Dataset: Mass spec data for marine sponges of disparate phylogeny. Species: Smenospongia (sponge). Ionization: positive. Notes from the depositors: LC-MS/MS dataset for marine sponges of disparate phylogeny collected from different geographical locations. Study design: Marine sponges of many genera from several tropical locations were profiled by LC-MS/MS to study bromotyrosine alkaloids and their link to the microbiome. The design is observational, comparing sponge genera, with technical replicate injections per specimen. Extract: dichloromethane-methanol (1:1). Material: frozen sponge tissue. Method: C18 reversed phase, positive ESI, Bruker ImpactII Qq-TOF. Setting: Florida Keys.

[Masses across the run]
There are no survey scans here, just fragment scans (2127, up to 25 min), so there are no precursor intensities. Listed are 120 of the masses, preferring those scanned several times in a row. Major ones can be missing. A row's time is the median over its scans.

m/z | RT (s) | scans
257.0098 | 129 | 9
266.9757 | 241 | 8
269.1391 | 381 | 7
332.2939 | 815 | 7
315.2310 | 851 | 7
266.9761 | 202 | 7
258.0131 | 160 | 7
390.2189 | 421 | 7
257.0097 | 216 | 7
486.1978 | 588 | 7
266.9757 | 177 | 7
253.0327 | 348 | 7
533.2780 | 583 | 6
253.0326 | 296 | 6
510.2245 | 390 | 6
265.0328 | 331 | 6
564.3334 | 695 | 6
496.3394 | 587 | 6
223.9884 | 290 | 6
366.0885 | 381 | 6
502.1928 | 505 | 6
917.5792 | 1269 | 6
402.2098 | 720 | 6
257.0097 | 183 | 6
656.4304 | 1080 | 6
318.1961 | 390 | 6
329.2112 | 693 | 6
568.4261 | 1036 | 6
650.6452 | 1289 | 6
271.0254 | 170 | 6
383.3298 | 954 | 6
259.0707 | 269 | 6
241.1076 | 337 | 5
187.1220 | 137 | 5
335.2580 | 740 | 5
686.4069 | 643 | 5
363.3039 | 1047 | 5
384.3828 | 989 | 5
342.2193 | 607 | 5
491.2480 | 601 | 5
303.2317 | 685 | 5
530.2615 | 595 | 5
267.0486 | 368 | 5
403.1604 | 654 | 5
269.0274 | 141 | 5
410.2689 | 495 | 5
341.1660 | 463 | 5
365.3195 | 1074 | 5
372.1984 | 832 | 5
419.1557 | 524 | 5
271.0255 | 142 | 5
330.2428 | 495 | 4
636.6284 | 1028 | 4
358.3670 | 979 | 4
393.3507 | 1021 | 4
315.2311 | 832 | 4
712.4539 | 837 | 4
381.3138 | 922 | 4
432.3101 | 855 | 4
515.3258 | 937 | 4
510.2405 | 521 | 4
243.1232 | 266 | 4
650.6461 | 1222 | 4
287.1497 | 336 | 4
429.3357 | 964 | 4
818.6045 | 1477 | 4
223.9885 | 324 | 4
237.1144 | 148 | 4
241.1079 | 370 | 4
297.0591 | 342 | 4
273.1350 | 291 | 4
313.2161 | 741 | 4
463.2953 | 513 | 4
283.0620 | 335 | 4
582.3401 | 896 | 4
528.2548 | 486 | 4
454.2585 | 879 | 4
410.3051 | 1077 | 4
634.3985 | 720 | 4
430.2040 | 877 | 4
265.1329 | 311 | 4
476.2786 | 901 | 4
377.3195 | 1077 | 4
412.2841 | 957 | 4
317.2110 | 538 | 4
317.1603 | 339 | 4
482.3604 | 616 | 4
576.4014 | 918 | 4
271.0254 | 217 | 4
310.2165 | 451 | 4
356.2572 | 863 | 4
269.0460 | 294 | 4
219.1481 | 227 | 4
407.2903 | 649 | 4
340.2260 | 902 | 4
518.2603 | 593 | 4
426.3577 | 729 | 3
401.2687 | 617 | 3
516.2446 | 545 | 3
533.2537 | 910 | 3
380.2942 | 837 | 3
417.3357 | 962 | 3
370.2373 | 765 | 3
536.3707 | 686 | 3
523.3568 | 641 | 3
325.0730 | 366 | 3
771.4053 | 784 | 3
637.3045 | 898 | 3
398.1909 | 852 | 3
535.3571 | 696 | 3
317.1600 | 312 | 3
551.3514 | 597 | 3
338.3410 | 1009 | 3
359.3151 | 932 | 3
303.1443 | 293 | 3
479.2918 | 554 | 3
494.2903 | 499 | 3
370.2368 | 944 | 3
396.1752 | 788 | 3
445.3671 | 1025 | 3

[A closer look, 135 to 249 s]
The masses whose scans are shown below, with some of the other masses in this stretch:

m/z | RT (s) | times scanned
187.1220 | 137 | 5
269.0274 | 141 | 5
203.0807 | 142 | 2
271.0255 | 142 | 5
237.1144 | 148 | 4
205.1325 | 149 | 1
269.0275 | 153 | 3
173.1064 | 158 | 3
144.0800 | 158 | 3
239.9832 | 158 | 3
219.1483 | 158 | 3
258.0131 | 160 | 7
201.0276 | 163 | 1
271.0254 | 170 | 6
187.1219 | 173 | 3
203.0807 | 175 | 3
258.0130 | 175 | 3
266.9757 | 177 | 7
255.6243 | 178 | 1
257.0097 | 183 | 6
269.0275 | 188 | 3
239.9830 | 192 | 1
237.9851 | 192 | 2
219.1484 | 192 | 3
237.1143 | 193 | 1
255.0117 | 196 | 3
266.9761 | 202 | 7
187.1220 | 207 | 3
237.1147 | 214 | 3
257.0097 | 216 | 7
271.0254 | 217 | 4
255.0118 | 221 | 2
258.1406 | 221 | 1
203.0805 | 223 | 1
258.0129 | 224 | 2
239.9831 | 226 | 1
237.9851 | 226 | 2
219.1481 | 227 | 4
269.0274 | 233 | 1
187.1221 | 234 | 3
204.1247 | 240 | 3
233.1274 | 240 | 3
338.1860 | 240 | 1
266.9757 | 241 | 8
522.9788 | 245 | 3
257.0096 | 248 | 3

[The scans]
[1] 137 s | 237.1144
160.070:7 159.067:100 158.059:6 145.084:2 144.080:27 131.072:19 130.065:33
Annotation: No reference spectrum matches. Formula candidates: C13H18ClN2+ 0.74; C14H13N4+ 0.12. Top candidate: [M+H]+ of C13H17ClN2. Under C13H18ClN2+: assigned ions: 159.067 C7H12ClN2+, 144.080 C10H10N+, 130.065 C9H8N+. Neutral losses: C6H6 to 159.067.

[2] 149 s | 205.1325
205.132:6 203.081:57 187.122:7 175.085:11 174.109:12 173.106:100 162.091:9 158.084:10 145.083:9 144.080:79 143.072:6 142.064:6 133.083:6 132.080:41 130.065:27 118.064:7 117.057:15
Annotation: Best ion formula, uncertain: C12H17N2O+. This ion alone may not settle the call. Estimated probability 0.85.
Fragment ions: 117.057 = C8H7N+• | 118.064 = C8H8N+ (C4H9NO lost) | 130.065 = C9H8N+ (C3H9NO lost) | 132.080 = C9H10N+ (C3H7NO lost) | 142.064 = C10H8N+ | 144.080 = C10H10N+ (C2H7NO lost) | 158.084 = C10H10N2+• | 162.091 = C10H12NO+ (C2H5N lost) | 173.106 = C11H13N2+ (CH4O lost) | 175.085 = C10H11N2O+ (C2H6 lost) | 187.122 = C12H15N2+ (H2O lost) | 205.132 = precursor

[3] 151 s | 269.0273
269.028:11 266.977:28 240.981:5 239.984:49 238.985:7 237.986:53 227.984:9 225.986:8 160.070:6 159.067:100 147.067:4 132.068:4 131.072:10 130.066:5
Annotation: C11H14BrN2O+; most likely C11H13BrN2O as [M+H]+. No structure assigned. Estimated probability 0.99. Class: Indoles and derivatives.
Fragment ions: 130.066 = C9H8N+ | 159.067 = C10H9NO+• | 225.986 = C9H9BrNO+ (C2H5N lost) | 237.986 = C10H9BrNO+ (CH5N lost) | 269.028 = precursor

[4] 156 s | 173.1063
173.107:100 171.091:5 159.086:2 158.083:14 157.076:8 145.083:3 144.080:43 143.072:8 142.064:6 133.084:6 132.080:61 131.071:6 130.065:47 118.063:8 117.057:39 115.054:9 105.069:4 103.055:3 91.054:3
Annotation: Ion formula C11H13N2+; adduct and structure open. Estimated probability 1.00. Class: Indoles and derivatives.
Fragment ions: 91.054 = C7H7+ (C4H6N2 lost) | 103.055 = C8H7+ (C3H6N2 lost) | 105.069 = C8H9+ (C3H4N2 lost) | 115.054 = C9H7+ (C2H6N2 lost) | 117.057 = C8H7N+• | 130.065 = C9H8N+ (C2H5N lost) | 132.080 = C9H10N+ (C2H3N lost) | 142.064 = C10H8N+ (CH5N lost) | 143.072 = C10H9N+• | 144.080 = C10H10N+ (CH3N lost) | 157.076 = C10H9N2+ (CH4 lost) | 158.083 = C10H10N2+• | 173.107 = precursor

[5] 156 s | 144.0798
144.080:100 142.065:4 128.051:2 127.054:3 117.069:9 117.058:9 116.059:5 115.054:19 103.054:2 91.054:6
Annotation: Ion formula C10H10N+; adduct and structure open. Estimated probability 1.00. Class: Indoles and derivatives.
Fragment ions: 91.054 = C7H7+ (C3H3N lost) | 103.054 = C8H7+ (C2H3N lost) | 115.054 = C9H7+ (CH3N lost) | 117.058 = C8H7N+• | 117.069 = C9H9+ (HCN lost) | 127.054 = C10H7+ (NH3 lost) | 144.080 = precursor

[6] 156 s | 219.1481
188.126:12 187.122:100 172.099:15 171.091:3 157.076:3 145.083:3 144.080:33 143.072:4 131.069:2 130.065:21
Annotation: C13H19N2O+; most likely C13H18N2O as [M+H]+. No structure assigned. Estimated probability 0.97. Class: Indoles and derivatives.
Fragment ions: 130.065 = C9H8N+ (C4H11NO lost) | 144.080 = C10H10N+ (C3H9NO lost) | 172.099 = C11H12N2+• | 187.122 = C12H15N2+ (CH4O lost)
Structure candidates for C13H18N2O [M+H]+, most likely first: 16% COC(CN(C)C)c1c[nH]c2ccccc12 (in silico) | 84% not listed

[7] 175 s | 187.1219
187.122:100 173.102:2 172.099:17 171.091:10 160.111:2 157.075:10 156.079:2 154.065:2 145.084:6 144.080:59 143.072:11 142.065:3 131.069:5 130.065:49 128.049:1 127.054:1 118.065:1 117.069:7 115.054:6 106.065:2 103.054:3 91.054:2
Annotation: C12H15N2+; most likely C12H14N2 as [M+H]+. No structure assigned. Estimated probability 0.95.
Fragment ions: 103.054 = C8H7+ (C4H8N2 lost) | 115.054 = C9H7+ (C3H8N2 lost) | 117.069 = C9H9+ (C3H6N2 lost) | 130.065 = C9H8N+ (C3H7N lost) | 142.065 = C10H8N+ (C2H7N lost) | 143.072 = C10H9N+• | 144.080 = C10H10N+ (C2H5N lost) | 157.075 = C10H9N2+ (C2H6 lost) | 171.091 = C11H11N2+ (CH4 lost) | 172.099 = C11H12N2+• | 187.122 = precursor

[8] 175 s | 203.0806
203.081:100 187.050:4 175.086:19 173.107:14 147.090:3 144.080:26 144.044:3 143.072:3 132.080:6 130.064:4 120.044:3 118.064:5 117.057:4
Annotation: C11H11N2O2+; most likely C11H10N2O2 as [M+H]+. No structure assigned. Estimated probability 0.86.
Fragment ions: 117.057 = C8H7N+• | 118.064 = C8H8N+ (C3H3NO2 lost) | 120.044 = C7H6NO+ (C4H5NO lost) | 130.064 = C9H8N+ (C2H3NO2 lost) | 132.080 = C9H10N+ (C2HNO2 lost) | 143.072 = C10H9N+• | 144.044 = C9H6NO+ (C2H5NO lost) | 144.080 = C10H10N+ (CHNO2 lost) | 175.086 = C10H11N2O+ (CO lost) | 187.050 = C10H7N2O2+ (CH4 lost) | 203.081 = precursor

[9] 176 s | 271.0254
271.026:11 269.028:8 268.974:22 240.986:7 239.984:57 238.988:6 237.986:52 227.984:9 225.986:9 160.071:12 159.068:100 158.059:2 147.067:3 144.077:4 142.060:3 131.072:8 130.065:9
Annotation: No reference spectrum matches. Formula: undetermined. Neutral losses: CH5N to 239.984.

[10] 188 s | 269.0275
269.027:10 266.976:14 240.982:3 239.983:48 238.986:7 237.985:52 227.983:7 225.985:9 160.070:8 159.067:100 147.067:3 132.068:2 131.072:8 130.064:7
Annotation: C11H14BrN2O+; most likely C11H13BrN2O as [M+H]+. No structure assigned. Estimated probability 0.99. Class: Indoles and derivatives.
Fragment ions: 130.064 = C9H8N+ | 159.067 = C10H9NO+• | 225.985 = C9H9BrNO+ (C2H5N lost) | 237.985 = C10H9BrNO+ (CH5N lost) | 269.027 = precursor

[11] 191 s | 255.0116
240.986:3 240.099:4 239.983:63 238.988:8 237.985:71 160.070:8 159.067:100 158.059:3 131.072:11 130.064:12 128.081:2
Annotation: C10H12BrN2O+; most likely C10H11BrN2O as [M+H]+. No structure assigned. Estimated probability 0.99. Class: Indoles and derivatives.
Fragment ions: 130.064 = C9H8N+ | 131.072 = C9H9N+• | 159.067 = C10H9NO+• | 237.985 = C10H9BrNO+ (NH3 lost)
Structure candidates for C10H11BrN2O [M+H]+, most likely first: 14% NCCc1c[nH]c2cc(Br)c(O)cc12 (in silico) | 12% 3-(2-aminoethyl)-4-bromo-1H-indol-5-ol, NCCc1c[nH]c2ccc(O)c(Br)c12 | 3% 3-(2-aminoethyl)-5-bromo-1H-indol-6-ol, NCCc1c[nH]c2cc(O)c(Br)cc12 (in silico) | 71% not listed

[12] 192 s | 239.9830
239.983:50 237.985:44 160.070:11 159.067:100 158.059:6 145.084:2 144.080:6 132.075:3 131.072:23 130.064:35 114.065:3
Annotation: C10H9BrNO+; most likely C10H8BrNO as [M+H]+. No structure assigned. Estimated probability 0.86. Class: Quinolines and derivatives. The selected precursor is its M+2 isotope peak.

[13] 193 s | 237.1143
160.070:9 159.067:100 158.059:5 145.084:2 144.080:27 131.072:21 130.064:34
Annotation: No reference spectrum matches. Formula candidates: C14H13N4+ 0.14. Neutral losses: C6H6 to 159.067.

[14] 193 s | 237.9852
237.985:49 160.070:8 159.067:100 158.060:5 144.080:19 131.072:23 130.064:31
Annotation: Elutes with scan 11, and the two masses fit one molecule, C10H11BrN2O, as [M+H]+ there and [M+H-NH3]+ here. That would make the ion C10H9BrNO+.
Fragment ions: 130.064 = C9H8N+ | 131.072 = C9H9N+• | 158.060 = C10H8NO+ (HBr lost) | 159.067 = C10H9NO+• | 237.985 = precursor
Structure candidates for C10H8BrNO [M+H]+, most likely first: 19% Tilbroquinol, Cc1cc(Br)c(O)c2ncccc12 | 12% 2-(bromomethyl)-1H-quinolin-4-one, O=c1cc(CBr)[nH]c2ccccc12 | 69% not listed

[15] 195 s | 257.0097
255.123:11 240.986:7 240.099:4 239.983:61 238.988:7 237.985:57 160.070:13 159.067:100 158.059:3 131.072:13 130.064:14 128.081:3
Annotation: C10H12BrN2O+; most likely C10H11BrN2O as [M+H]+. No structure assigned. The selected precursor is its M+2 isotope peak. Estimated probability 0.77.

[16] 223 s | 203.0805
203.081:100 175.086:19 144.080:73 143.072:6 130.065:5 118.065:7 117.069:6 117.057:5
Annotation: C11H11N2O2+; most likely C11H10N2O2 as [M+H]+. No structure assigned. Estimated probability 0.81.
Fragment ions: 117.069 = C9H9+ (C2H2N2O2 lost) | 118.065 = C8H8N+ (C3H3NO2 lost) | 130.065 = C9H8N+ (C2H3NO2 lost) | 144.080 = C10H10N+ (CHNO2 lost) | 175.086 = C10H11N2O+ (CO lost) | 203.081 = precursor

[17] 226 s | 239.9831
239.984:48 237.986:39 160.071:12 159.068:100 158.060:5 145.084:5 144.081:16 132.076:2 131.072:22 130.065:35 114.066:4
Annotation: C10H9BrNO+; most likely C10H8BrNO as [M+H]+. No structure assigned. Estimated probability 0.85. Class: Quinolines and derivatives. The selected precursor is its M+2 isotope peak.

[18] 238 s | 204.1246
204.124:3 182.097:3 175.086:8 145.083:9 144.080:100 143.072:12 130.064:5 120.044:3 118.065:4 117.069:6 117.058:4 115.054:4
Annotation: Best ion formula, uncertain: C10H14N5+.

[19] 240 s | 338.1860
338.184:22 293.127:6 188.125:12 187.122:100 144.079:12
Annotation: C20H24N3O2+; most likely C20H23N3O2 as [M+H]+. No structure assigned. Estimated probability 0.85.
Fragment ions: 187.122 = C12H15N2+ | 293.127 = C18H17N2O2+ (C2H7N lost) | 338.184 = precursor

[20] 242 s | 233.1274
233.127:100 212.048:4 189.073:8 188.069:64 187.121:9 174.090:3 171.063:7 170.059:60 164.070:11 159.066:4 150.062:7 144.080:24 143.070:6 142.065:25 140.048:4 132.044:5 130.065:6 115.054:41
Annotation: C13H17N2O2+; most likely C13H16N2O2 as [M+H]+. No structure assigned. Estimated probability 0.92.
Fragment ions: 115.054 = C9H7+ | 130.065 = C9H8N+ | 132.044 = C8H6NO+ | 140.048 = C10H6N+ | 142.065 = C10H8N+ (C3H9NO2 lost) | 144.080 = C10H10N+ (C3H7NO2 lost) | 164.070 = C9H10NO2+ (C4H7N lost) | 170.059 = C11H8NO+ | 188.069 = C11H10NO2+ (C2H7N lost) | 233.127 = precursor

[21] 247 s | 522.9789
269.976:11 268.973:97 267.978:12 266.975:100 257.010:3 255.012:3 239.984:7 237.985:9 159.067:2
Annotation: Reads as inorganic or metal-containing ion. Estimated probability 0.80.

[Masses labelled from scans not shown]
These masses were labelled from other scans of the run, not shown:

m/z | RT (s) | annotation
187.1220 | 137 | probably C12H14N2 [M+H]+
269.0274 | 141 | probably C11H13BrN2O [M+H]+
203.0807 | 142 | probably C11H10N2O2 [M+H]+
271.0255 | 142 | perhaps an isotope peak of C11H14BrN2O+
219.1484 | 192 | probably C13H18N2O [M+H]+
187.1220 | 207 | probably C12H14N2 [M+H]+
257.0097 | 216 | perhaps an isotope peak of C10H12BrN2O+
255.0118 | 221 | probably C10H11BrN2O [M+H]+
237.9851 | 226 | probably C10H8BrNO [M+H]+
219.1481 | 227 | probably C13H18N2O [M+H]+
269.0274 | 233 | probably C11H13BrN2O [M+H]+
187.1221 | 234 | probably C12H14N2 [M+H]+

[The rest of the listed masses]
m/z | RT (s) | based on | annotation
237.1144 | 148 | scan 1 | unknown
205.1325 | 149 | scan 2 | tentatively C12H17N2O+
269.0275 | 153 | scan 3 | probably C11H13BrN2O [M+H]+
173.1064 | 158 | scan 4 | C11H13N2+
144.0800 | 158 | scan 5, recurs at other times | C10H10N+ (perhaps background, or a peak's tail)
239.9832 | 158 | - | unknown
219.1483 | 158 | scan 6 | probably C13H18N2O [M+H]+
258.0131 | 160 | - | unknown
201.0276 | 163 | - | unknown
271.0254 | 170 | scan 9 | unknown
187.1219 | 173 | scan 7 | probably C12H14N2 [M+H]+
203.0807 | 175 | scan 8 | probably C11H10N2O2 [M+H]+
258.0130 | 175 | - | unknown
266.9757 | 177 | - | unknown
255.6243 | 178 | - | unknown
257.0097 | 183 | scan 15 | perhaps an isotope peak of C10H12BrN2O+
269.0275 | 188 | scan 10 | probably C11H13BrN2O [M+H]+
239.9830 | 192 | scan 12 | perhaps an isotope peak of C10H9BrNO+
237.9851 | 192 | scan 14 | probably C10H8BrNO [M+H]+
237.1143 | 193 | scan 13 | unknown
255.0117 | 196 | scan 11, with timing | probably [M+NH4]+ of the molecule that gives 237.9851 (C10H8BrNO)
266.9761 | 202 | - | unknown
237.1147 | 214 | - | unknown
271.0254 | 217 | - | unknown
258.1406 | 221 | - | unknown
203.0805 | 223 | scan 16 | probably C11H10N2O2 [M+H]+
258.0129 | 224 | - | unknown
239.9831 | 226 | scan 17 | perhaps an isotope peak of C10H9BrNO+
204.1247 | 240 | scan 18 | tentatively C10H14N5+
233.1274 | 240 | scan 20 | probably C13H16N2O2 [M+H]+
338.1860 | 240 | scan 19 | probably C20H23N3O2 [M+H]+
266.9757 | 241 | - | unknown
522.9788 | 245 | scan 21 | probably an inorganic or metal-containing ion
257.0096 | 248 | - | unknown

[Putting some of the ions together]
- At 192 s, 2 masses probably come from one molecule, C10H8BrNO: 237.9851 [M+H]+ and 255.0117 [M+NH4]+.